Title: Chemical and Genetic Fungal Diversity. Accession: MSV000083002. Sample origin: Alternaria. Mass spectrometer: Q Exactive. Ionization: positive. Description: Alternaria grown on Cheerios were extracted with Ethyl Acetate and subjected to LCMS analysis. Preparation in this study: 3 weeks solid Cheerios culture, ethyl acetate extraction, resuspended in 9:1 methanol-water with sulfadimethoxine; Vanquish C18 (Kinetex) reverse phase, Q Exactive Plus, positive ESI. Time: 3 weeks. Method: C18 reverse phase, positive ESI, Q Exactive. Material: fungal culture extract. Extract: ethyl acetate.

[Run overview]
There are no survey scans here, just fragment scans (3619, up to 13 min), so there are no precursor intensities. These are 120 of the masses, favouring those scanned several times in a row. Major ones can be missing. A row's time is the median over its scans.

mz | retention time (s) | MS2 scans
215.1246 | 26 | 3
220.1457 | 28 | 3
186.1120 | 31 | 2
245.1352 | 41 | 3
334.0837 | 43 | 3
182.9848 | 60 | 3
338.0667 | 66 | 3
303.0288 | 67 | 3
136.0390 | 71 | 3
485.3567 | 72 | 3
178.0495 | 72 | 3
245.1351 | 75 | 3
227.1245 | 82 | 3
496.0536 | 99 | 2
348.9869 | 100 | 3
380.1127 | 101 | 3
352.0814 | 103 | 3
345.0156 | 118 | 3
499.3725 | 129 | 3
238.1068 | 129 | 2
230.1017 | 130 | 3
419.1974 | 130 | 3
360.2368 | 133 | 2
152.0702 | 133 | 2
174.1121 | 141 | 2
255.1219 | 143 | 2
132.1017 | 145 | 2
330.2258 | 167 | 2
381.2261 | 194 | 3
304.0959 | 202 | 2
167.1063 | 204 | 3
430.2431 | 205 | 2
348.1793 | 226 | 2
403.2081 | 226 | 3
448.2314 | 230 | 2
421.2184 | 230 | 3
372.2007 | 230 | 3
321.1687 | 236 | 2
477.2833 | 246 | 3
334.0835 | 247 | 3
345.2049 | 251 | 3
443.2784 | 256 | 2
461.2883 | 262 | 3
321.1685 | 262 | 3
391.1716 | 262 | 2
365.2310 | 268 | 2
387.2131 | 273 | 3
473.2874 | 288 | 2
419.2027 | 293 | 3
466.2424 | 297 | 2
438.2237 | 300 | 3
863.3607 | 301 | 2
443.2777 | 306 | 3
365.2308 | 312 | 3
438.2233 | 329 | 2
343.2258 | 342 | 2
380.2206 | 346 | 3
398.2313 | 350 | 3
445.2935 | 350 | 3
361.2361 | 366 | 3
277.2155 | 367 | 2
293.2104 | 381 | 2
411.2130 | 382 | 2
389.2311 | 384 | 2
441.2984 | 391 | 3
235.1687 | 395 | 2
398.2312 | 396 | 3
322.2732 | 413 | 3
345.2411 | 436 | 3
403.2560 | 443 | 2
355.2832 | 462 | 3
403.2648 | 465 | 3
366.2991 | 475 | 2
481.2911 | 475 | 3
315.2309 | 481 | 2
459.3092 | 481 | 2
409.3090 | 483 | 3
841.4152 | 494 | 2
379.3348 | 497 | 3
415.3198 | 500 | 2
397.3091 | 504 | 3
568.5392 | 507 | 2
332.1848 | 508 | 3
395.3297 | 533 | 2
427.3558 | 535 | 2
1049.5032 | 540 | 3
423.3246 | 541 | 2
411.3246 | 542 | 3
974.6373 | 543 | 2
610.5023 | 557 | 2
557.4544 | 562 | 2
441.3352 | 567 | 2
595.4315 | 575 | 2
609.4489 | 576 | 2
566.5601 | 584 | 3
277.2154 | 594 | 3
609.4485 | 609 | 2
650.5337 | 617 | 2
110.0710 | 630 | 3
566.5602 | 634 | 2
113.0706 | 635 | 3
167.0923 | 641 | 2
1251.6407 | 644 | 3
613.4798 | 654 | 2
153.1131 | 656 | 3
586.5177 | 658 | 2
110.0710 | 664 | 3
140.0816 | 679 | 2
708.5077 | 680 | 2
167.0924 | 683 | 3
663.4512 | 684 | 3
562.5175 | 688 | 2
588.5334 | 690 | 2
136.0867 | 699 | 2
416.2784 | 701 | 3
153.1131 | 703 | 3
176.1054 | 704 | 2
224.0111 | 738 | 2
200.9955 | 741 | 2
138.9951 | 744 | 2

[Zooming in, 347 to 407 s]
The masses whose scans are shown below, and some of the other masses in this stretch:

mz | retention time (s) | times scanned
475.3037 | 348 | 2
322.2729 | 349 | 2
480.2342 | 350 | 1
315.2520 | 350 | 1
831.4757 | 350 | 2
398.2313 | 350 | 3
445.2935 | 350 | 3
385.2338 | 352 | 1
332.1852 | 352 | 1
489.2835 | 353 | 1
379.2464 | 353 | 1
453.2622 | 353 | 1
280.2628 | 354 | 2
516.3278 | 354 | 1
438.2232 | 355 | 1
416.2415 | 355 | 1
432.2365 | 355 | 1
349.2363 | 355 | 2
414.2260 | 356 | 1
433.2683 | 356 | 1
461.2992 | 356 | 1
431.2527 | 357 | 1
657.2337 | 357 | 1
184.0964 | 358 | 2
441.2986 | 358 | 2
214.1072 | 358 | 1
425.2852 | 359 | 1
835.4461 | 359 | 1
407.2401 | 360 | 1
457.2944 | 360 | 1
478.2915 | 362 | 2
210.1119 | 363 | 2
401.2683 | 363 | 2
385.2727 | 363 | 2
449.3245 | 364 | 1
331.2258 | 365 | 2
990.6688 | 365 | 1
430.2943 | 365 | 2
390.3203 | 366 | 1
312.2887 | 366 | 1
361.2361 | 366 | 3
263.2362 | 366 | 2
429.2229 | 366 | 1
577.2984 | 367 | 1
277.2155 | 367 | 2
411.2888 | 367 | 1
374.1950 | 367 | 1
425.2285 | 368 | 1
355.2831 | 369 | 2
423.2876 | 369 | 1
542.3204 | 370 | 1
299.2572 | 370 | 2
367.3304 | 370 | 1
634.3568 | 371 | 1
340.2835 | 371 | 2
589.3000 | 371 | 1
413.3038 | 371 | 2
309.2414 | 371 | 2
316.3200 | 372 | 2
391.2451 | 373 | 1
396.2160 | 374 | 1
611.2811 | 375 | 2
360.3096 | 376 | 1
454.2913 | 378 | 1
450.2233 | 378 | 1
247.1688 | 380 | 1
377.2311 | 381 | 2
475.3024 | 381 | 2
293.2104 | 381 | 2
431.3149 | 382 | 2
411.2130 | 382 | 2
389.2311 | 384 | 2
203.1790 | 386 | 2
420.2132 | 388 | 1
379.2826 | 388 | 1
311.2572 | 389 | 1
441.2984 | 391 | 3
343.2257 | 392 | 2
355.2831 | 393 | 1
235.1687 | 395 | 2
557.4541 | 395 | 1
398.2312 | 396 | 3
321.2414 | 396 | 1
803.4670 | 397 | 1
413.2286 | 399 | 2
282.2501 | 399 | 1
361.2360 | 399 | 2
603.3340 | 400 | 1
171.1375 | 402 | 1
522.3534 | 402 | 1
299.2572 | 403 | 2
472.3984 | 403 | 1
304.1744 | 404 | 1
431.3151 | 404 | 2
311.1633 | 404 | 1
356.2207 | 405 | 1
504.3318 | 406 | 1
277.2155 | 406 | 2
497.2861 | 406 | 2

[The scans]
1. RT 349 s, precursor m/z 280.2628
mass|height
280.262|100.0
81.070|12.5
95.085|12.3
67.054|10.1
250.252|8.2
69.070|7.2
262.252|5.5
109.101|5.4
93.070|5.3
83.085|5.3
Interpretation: Ion formula C18H34NO+; adduct and structure open. Estimated probability 0.99.
Peak assignments:
67.054 C5H7+
69.070 C5H9+
81.070 C6H9+
83.085 C6H11+
93.070 C7H9+
95.085 C7H11+
109.101 C8H13+
250.252 C17H32N+
262.252 C18H32N+
280.262 precursor

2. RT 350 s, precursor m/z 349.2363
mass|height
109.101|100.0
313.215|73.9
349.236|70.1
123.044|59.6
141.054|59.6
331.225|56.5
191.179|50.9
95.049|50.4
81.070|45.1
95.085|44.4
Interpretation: Ion C21H33O4+, likely [M+H]+ of C21H32O4; structure open. Estimated probability 0.94.
Peak assignments:
81.070 C6H9+
95.049 C6H7O+
95.085 C7H11+
109.101 C8H13+
123.044 C7H7O2+
141.054 C7H9O3+
191.179 C14H23+
313.215 C21H29O2+
331.225 C21H31O3+
349.236 precursor

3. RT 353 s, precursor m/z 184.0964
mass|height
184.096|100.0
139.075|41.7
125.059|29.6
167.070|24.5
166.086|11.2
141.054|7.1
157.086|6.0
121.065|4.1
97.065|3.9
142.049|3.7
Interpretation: Ion C9H14NO3+, likely [M+H]+ of C9H13NO3; structure open. Estimated probability 0.92.
Peak assignments:
97.065 C6H9O+
121.065 C8H9O+
125.059 C7H9O2+
139.075 C8H11O2+
141.054 C7H9O3+
142.049 C6H8NO3+
157.086 C8H13O3+
166.086 C9H12NO2+
167.070 C9H11O3+
184.096 precursor
Structure candidates for C9H13NO3 [M+H]+, most likely first:
15% 3-Aipta, CC(=O)C1=C(O)C(C(C)C)NC1=O
85% other

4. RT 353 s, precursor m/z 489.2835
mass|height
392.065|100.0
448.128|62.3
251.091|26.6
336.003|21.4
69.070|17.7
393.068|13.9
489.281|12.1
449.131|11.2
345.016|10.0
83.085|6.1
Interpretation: Tentative composition C28H41O7+. Some main peaks are unassigned, so the spectrum may be mixed.

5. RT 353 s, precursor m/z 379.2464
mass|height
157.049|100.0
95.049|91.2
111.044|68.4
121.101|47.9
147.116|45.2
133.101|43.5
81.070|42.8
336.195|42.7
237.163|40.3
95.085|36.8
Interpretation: Ion C22H35O5+, likely [M+H]+ of C22H34O5; structure open. Estimated probability 0.83.
Peak assignments:
81.070 C6H9+
95.049 C6H7O+
95.085 C7H11+
111.044 C6H7O2+
133.101 C10H13+
147.116 C11H15+
157.049 C7H9O4+

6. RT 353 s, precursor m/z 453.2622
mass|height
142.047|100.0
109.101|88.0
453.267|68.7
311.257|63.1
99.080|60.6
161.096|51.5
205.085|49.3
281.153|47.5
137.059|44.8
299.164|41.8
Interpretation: Small ions: 137.059 C8H9O2+, 109.101 C8H13+, 99.080 C6H11O+.

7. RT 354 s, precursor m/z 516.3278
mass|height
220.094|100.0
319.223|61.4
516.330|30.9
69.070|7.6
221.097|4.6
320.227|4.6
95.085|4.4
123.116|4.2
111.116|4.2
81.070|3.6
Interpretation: Ion C28H47NNaO6+, likely [M+Na]+ of C28H47NO6; structure open. Estimated probability 0.78.
Peak assignments:
69.070 C5H9+
95.085 C7H11+
111.116 C8H15+
123.116 C9H15+
220.094 C10H15NNaO3+
319.223 C18H32NaO3+
516.330 precursor

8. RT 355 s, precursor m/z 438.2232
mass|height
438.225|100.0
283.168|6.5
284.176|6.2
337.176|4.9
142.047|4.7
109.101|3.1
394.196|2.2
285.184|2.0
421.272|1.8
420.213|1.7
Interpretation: Tentative composition C24H33NNaO5+. This ion alone may not settle the call. Estimated probability 0.76.
Peak assignments:
109.101 C8H13+
142.047 C4H9NNaO3+
283.168 C19H23O2+
284.176 C19H24O2+•
285.184 C19H25O2+
337.176 C20H26NaO3+
420.213 C24H31NNaO4+
438.225 precursor

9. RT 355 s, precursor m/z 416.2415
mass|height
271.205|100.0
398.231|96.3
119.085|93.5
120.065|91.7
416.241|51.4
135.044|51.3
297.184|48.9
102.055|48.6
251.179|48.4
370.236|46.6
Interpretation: Ion C24H34NO5+, likely [M+H]+ of C24H33NO5; structure open. Estimated probability 0.78.
Peak assignments:
102.055 C4H8NO2+
119.085 C9H11+
120.065 C4H10NO3+
135.044 C8H7O2+
251.179 C19H23+
271.205 C19H27O+
297.184 C20H25O2+
370.236 C23H32NO3+
398.231 C24H32NO4+
416.241 precursor

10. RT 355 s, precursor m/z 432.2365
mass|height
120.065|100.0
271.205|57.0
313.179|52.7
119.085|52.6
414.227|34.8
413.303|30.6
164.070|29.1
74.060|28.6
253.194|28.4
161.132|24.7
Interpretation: Ion C24H34NO6+, likely [M+H]+ of C24H33NO6; structure open. Estimated probability 0.78.
Peak assignments:
74.060 C3H8NO+
119.085 C9H11+
120.065 C4H10NO3+
161.132 C12H17+
164.070 C9H10NO2+
253.194 C19H25+
271.205 C19H27O+
313.179 C20H25O3+
414.227 C24H32NO5+

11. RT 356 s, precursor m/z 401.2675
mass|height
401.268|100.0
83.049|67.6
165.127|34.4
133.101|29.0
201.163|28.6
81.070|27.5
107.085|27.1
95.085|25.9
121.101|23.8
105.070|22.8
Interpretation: Ion C25H37O4+, likely [M+H]+ of C25H36O4; structure open. Estimated probability 0.72. Class: Prenol lipids.
Peak assignments:
81.070 C6H9+
83.049 C5H7O+
95.085 C7H11+
105.070 C8H9+
107.085 C8H11+
133.101 C10H13+
165.127 C11H17O+
201.163 C15H21+
401.268 precursor

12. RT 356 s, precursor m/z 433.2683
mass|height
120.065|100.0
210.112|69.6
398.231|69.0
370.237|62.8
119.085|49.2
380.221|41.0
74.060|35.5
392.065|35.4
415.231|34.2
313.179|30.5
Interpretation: Ion C24H37N2O5+, likely [M+NH4]+ of C24H33NO5; structure open. Estimated probability 0.75.
Peak assignments:
74.060 C3H8NO+
119.085 C9H11+
120.065 C4H10NO3+
210.112 C11H16NO3+
313.179 C20H25O3+
370.237 C23H32NO3+
380.221 C24H30NO3+
398.231 C24H32NO4+

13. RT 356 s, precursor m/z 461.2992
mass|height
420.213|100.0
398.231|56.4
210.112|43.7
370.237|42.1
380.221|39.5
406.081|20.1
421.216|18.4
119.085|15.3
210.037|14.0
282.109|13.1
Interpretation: Tentative composition C26H41N2O5+. This spectrum alone may not be enough to confirm it. Estimated probability 0.57.
Peak assignments:
119.085 C9H11+
210.112 C11H16NO3+
370.237 C23H32NO3+
380.221 C24H30NO3+
398.231 C24H32NO4+

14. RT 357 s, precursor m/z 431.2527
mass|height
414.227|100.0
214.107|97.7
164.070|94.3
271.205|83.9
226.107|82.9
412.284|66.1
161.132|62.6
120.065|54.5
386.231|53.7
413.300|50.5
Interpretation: Ion formula C24H35N2O5+; adduct and structure open. Estimated probability 0.97.
Peak assignments:
120.065 C4H10NO3+
161.132 C12H17+
164.070 C9H10NO2+
214.107 C10H16NO4+
226.107 C11H16NO4+
271.205 C19H27O+
386.231 C23H32NO4+
414.227 C24H32NO5+

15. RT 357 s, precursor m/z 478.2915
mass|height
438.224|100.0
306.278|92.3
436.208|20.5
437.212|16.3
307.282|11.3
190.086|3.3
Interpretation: Tentative composition C23H45NO7P+. Some main peaks are unassigned, so the spectrum may be mixed.

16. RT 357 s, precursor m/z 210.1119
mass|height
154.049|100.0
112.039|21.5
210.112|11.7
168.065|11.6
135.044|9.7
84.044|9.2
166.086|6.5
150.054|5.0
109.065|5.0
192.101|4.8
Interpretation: Ion formula C11H16NO3+; adduct and structure open. Estimated probability 1.00.
Peak assignments:
84.044 C4H6NO+
109.065 C7H9O+
112.039 C5H6NO2+
135.044 C8H7O2+
150.054 C8H8NO2+
154.049 C7H8NO3+
166.086 C9H12NO2+
168.065 C8H10NO3+
192.101 C11H14NO2+
210.112 precursor

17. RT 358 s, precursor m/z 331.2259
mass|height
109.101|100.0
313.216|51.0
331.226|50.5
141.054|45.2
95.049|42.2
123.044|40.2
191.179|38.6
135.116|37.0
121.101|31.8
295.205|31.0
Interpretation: Ion formula C21H31O3+; adduct and structure open. Estimated probability 1.00. Class: Prenol lipids.
Peak assignments:
95.049 C6H7O+
109.101 C8H13+
123.044 C7H7O2+
135.116 C10H15+
141.054 C7H9O3+
191.179 C14H23+
295.205 C21H27O+
313.216 C21H29O2+
331.226 precursor

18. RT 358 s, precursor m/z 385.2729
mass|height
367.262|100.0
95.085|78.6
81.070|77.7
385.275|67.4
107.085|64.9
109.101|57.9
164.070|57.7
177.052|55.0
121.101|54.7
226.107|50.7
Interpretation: Ion formula C25H37O3+; adduct and structure open. Estimated probability 1.00. Class: Prenol lipids.
Peak assignments:
81.070 C6H9+
95.085 C7H11+
107.085 C8H11+
109.101 C8H13+
367.262 C25H35O2+
385.275 precursor

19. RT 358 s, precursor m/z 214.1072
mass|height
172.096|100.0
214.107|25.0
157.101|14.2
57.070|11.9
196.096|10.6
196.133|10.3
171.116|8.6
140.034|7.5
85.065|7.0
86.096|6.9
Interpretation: Ion formula C10H16NO4+; adduct and structure open. May be an in-source fragment. Estimated probability 0.99.
Peak assignments:
57.070 C4H9+
85.065 C5H9O+
86.096 C5H12N+
140.034 C6H6NO3+
172.096 C8H14NO3+
196.096 C10H14NO3+
214.107 precursor

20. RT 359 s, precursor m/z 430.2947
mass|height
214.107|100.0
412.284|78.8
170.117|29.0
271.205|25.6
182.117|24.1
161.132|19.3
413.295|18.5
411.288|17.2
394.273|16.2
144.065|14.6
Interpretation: [M+H]+ of C26H39NO4; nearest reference CCC(C)c1c(O)c(C(=O)C2C3C(C)CC(C)CC3C=CC2C2(C)OC2C)c(O)n1C, or a close isomer.
Peak assignments:
161.132 C12H17+
170.117 C9H16NO2+
182.117 C10H16NO2+
214.107 C10H16NO4+
394.273 C26H36NO2+
412.284 C26H38NO3+

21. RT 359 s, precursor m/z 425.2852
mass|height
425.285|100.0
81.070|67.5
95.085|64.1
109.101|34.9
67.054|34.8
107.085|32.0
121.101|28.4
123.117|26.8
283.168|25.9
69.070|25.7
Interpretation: Small ions: 123.117 C9H15+, 109.101 C8H13+, 107.085 C8H11+, 95.085 C7H11+, 81.070 C6H9+, 69.070 C5H9+, 67.054 C5H7+.

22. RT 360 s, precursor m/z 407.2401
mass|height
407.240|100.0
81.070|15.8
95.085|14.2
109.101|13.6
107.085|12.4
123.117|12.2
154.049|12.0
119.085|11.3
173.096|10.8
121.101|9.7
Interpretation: Ion C23H35O6+, likely [M+H]+ of C23H34O6; structure open. A better scan would help confirm this. Estimated probability 0.72.
Peak assignments:
81.070 C6H9+
95.085 C7H11+
107.085 C8H11+
109.101 C8H13+
119.085 C9H11+
123.117 C9H15+
173.096 C12H13O+
407.240 precursor

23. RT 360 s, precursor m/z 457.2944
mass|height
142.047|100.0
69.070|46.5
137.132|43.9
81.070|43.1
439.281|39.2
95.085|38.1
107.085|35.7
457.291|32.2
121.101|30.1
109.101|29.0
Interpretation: Ion formula C28H41O5+; adduct and structure open. Estimated probability 1.00.
Peak assignments:
69.070 C5H9+
81.070 C6H9+
95.085 C7H11+
107.085 C8H11+
109.101 C8H13+
137.132 C10H17+
457.291 precursor

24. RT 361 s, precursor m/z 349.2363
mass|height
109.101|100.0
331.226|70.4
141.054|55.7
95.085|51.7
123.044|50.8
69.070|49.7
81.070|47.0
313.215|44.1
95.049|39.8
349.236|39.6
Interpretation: Ion formula C21H33O4+; adduct and structure open. Estimated probability 1.00. Class: Prenol lipids.
Peak assignments:
69.070 C5H9+
81.070 C6H9+
95.049 C6H7O+
95.085 C7H11+
109.101 C8H13+
123.044 C7H7O2+
141.054 C7H9O3+
313.215 C21H29O2+
331.226 C21H31O3+
349.236 precursor

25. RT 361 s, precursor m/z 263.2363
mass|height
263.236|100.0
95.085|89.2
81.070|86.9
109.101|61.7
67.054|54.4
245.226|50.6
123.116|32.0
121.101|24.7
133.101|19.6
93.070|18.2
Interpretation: Ion formula C18H31O+; adduct and structure open. Estimated probability 1.00. Class: Fatty Acyls.
Peak assignments:
67.054 C5H7+
81.070 C6H9+
93.070 C7H9+
95.085 C7H11+
109.101 C8H13+
123.116 C9H15+
133.101 C10H13+
245.226 C18H29+
263.236 precursor

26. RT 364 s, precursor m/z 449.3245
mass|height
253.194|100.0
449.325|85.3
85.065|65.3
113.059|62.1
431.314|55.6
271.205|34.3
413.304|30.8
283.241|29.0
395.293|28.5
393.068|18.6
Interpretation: Tentative composition C27H45O5+. Estimated probability 0.59.
Peak assignments:
85.065 C5H9O+
113.059 C6H9O2+
271.205 C19H27O+
283.241 C21H31+
395.293 C27H39O2+
413.304 C27H41O3+
431.314 C27H43O4+
449.325 precursor

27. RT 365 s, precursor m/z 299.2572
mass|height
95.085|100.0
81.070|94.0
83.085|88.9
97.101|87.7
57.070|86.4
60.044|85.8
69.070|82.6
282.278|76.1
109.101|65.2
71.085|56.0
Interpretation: Ion C18H35O3+, likely [M+H]+ of C18H34O3; structure open. Estimated probability 0.82. Class: Fatty Acyls.
Peak assignments:
57.070 C4H9+
69.070 C5H9+
71.085 C5H11+
81.070 C6H9+
83.085 C6H11+
95.085 C7H11+
97.101 C7H13+
109.101 C8H13+
Structure candidates for C18H34O3 [M+H]+, most likely first:
46% 9-Oxooctadecanoic acid, CCCCCCCCCC(=O)CCCCCCCC(=O)O
5% 10-Oxooctadecanoic acid, CCCCCCCCC(=O)CCCCCCCCC(=O)O
4% FA 18:1+1O, CCCCCCCCC1OC1CCCCCCCC(=O)O
45% other

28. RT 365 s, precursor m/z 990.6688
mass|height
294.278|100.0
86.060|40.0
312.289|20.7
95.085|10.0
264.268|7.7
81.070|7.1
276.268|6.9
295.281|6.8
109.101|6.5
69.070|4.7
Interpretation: Small ions: 109.101 C8H13+, 95.085 C7H11+, 86.060 C4H8NO+, 81.070 C6H9+.

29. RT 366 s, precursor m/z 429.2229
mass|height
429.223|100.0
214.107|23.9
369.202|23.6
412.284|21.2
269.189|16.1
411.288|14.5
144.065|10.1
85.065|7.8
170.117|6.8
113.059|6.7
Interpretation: Ion C23H34NaO6+, likely [M+Na]+ of C23H34O6; structure open.

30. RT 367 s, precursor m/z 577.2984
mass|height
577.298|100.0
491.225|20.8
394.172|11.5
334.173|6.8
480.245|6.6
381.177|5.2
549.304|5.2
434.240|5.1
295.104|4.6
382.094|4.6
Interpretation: Ion C30H42N4NaO6+, likely [M+Na]+ of C30H42N4O6; structure open. Estimated probability 0.94. Class: Peptidomimetics.
Peak assignments:
295.104 C15H16N2NaO3+
334.173 C15H25N3NaO4+
394.172 C20H25N3NaO4+
434.240 C24H33N3NaO3+
480.245 C25H35N3NaO5+
491.225 C25H32N4NaO5+
549.304 C29H42N4NaO5+
577.298 precursor
Structure candidates for C30H42N4O6 [M+Na]+, most likely first:
12% CC(C)CC1OC(=O)C2CCCN2C(=O)C(C(C)C)NC(=O)C2CCCN2C(=O)C(Cc2ccccc2)NC1=O (in silico)
5% CCC(C)C1NC(=O)C(Cc2ccccc2)OC(=O)C2CCCN2C(=O)C(C(C)C)NC(=O)C2CCCN2C1=O (in silico)
83% other

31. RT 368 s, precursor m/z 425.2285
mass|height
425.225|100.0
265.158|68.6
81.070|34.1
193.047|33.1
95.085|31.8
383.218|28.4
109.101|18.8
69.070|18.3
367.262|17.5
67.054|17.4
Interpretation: Formula candidates: C24H34NaO5+, score 0.10. Losses from the precursor: C2H2O to 383.218. Small ions: 109.101 C8H13+, 95.085 C7H11+, 81.070 C6H9+, 69.070 C5H9+, 67.054 C5H7+.

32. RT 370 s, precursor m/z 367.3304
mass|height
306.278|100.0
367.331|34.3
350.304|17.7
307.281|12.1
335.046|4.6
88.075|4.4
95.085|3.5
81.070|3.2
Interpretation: Ion C22H43N2O2+, likely [M+H]+ of C22H42N2O2; structure open. Estimated probability 0.97.
Peak assignments:
88.075 C4H10NO+
306.278 C20H36NO+
350.304 C22H40NO2+
367.331 precursor
Structure candidates for C22H42N2O2 [M+H]+, most likely first:
50% N-[2-(2-hydroxyethylamino)ethyl]octadeca-9,12-dienamide, CCCCCC=CCC=CCCCCCCCC(=O)NCCNCCO
50% other

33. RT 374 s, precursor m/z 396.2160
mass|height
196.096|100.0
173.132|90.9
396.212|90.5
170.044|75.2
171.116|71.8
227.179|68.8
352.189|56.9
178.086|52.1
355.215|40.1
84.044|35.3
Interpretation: Formula candidates: C24H30NO4+, score 0.85. If C24H30NO4+: fragments: 352.189 C22H26NO3+, 227.179 C17H23+, 196.096 C10H14NO3+, 178.086 C10H12NO2+, 173.132 C13H17+, 171.116 C13H15+, 170.044 C7H8NO4+, 84.044 C4H6NO+.

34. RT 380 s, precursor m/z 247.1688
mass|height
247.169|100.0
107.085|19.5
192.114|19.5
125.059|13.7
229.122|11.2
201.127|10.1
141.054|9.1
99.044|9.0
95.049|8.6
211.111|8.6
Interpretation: Ion C16H23O2+, likely [M+H]+ of C16H22O2; structure open. Estimated probability 0.89.
Peak assignments:
95.049 C6H7O+
99.044 C5H7O2+
107.085 C8H11+
125.059 C7H9O2+
192.114 C12H16O2+•
201.127 C14H17O+
247.169 precursor

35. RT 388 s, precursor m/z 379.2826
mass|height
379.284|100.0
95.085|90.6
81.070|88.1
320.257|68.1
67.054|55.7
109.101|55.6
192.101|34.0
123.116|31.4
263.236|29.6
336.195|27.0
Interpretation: Ion formula C23H39O4+; adduct and structure open. Estimated probability 1.00.
Peak assignments:
67.054 C5H7+
81.070 C6H9+
95.085 C7H11+
109.101 C8H13+
123.116 C9H15+
263.236 C18H31O+
379.284 precursor

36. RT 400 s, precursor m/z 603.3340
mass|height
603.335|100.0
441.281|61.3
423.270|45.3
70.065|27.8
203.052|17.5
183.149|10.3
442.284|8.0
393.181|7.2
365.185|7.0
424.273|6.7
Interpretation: Losses from the precursor: C6H10O5 to 441.281, C6H12O6 to 423.270. Small ions: 70.065 C4H8N+. Often a marker: 70.065 (proline immonium); isomers are possible.

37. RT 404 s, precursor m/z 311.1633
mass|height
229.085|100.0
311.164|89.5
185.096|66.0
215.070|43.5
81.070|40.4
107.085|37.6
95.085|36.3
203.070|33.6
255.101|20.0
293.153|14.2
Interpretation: Ion formula C20H23O3+; adduct and structure open. Estimated probability 1.00.
Peak assignments:
81.070 C6H9+
95.085 C7H11+
107.085 C8H11+
185.096 C13H13O+
203.070 C12H11O3+
215.070 C13H11O3+
229.085 C14H13O3+
255.101 C16H15O3+
293.153 C20H21O2+
311.164 precursor

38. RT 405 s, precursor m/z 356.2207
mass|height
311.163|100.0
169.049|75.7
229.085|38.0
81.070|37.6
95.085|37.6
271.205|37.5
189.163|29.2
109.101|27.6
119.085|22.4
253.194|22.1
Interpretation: Losses from the precursor: C2H7N to 311.163. Small ions: 119.085 C9H11+, 109.101 C8H13+, 95.085 C7H11+, 81.070 C6H9+.

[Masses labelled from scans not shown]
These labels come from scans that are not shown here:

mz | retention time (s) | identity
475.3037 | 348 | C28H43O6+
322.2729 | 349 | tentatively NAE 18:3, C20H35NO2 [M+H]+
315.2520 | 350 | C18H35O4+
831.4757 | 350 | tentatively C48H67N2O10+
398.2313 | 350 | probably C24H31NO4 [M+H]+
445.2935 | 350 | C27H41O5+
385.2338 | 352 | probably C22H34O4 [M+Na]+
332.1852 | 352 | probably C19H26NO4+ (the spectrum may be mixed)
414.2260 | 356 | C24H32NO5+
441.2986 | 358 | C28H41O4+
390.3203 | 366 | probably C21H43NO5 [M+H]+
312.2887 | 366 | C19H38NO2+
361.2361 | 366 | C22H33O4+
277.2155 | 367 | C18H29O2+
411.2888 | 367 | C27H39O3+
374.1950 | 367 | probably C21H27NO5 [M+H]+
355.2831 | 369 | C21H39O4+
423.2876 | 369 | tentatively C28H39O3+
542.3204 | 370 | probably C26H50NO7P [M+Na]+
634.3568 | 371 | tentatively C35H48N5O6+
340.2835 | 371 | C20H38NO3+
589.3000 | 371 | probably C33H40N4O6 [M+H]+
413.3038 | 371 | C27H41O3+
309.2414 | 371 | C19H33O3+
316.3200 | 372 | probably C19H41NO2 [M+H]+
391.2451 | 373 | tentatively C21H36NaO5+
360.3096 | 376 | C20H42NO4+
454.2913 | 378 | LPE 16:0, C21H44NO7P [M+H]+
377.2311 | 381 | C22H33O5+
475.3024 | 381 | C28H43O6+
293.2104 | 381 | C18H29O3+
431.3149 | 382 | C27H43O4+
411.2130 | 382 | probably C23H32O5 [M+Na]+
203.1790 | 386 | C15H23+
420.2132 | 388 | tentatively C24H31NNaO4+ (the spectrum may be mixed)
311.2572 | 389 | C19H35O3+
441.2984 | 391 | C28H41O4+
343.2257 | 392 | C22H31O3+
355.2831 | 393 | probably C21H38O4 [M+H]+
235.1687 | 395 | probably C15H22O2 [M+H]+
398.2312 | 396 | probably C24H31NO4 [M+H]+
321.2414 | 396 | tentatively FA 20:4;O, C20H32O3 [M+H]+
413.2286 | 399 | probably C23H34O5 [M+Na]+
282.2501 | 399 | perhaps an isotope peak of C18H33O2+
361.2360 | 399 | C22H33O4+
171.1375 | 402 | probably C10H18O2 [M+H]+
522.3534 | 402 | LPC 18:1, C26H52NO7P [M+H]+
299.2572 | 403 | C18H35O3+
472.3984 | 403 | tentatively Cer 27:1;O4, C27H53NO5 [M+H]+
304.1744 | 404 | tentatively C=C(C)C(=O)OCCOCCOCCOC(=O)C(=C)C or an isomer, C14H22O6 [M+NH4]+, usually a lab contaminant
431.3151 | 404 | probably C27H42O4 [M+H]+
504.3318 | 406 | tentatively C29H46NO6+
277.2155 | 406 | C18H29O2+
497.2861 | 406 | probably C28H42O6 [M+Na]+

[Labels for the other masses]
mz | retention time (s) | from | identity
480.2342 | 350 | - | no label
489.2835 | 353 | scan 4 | tentatively C28H41O7+ (the spectrum may be mixed)
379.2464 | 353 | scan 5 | probably C22H34O5 [M+H]+
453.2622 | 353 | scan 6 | no label
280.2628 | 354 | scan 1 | C18H34NO+
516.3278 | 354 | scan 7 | probably C28H47NO6 [M+Na]+
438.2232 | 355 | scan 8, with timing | probably [M+Na]+ of the molecule that gives 433.2683 (C24H33NO5)
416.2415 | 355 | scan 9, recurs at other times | probably C24H33NO5 [M+H]+ (perhaps background, or a peak's tail)
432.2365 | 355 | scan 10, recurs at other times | probably C24H33NO6 [M+H]+ (perhaps background, or a peak's tail)
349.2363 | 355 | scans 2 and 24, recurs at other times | probably C21H32O4 [M+H]+ (perhaps background, or a peak's tail)
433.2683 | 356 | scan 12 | probably C24H33NO5 [M+NH4]+
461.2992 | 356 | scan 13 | tentatively C26H41N2O5+
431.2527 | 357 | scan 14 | C24H35N2O5+
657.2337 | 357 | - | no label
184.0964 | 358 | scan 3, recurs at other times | probably C9H13NO3 [M+H]+ (perhaps background, or a peak's tail)
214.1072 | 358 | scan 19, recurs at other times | C10H16NO4+ (perhaps background, or a peak's tail)
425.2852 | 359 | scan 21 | no label
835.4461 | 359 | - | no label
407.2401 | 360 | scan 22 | probably C23H34O6 [M+H]+
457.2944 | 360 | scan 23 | C28H41O5+
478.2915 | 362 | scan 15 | tentatively C23H45NO7P+ (the spectrum may be mixed)
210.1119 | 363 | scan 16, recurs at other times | C11H16NO3+ (perhaps background, or a peak's tail)
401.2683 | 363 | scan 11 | probably C25H36O4 [M+H]+
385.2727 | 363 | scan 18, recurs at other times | C25H37O3+ (perhaps background, or a peak's tail)
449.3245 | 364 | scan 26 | tentatively C27H45O5+
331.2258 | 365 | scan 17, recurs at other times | C21H31O3+ (perhaps background, or a peak's tail)
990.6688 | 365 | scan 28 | no label
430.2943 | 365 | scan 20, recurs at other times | tentatively CCC(C)c1c(O)c(C(=O)C2C3C(C)CC(C)CC3C=CC2C2(C)OC2C)c(O)n1C or an isomer, C26H39NO4 [M+H]+ (perhaps background, or a peak's tail)
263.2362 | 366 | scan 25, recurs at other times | C18H31O+ (perhaps background, or a peak's tail)
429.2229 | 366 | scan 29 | probably C23H34O6 [M+Na]+
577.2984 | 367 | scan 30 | probably C30H42N4O6 [M+Na]+
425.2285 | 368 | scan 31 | no label
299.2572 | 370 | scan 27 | probably C18H34O3 [M+H]+
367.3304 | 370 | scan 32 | probably C22H42N2O2 [M+H]+
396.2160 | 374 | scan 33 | no label
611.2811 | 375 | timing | probably [M+Na]+ of the molecule that gives 589.3000 (C33H40N4O6)
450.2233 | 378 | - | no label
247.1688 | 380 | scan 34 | probably C16H22O2 [M+H]+
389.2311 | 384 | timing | probably [M+H]+ of the molecule that gives 411.2130 (C23H32O5)
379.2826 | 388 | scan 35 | C23H39O4+
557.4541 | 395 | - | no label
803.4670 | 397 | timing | probably [2M+Na]+ of the molecule that gives 413.2286 (C23H34O5)
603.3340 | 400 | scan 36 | no label
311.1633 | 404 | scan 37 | C20H23O3+
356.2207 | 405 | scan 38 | no label

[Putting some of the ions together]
- At 356 s, 2 masses probably come from one molecule, C24H33NO5: 433.2683 [M+NH4]+ and 438.2232 [M+Na]+.
- At 371 s, 2 masses probably come from one molecule, C33H40N4O6: 589.3000 [M+H]+ and 611.2811 [M+Na]+.
- At 382 s, 2 masses probably come from one molecule, C23H32O5: 411.2130 [M+Na]+ and 389.2311 [M+H]+.
- At 399 s, 2 masses probably come from one molecule, C23H34O5: 413.2286 [M+Na]+ and 803.4670 [2M+Na]+.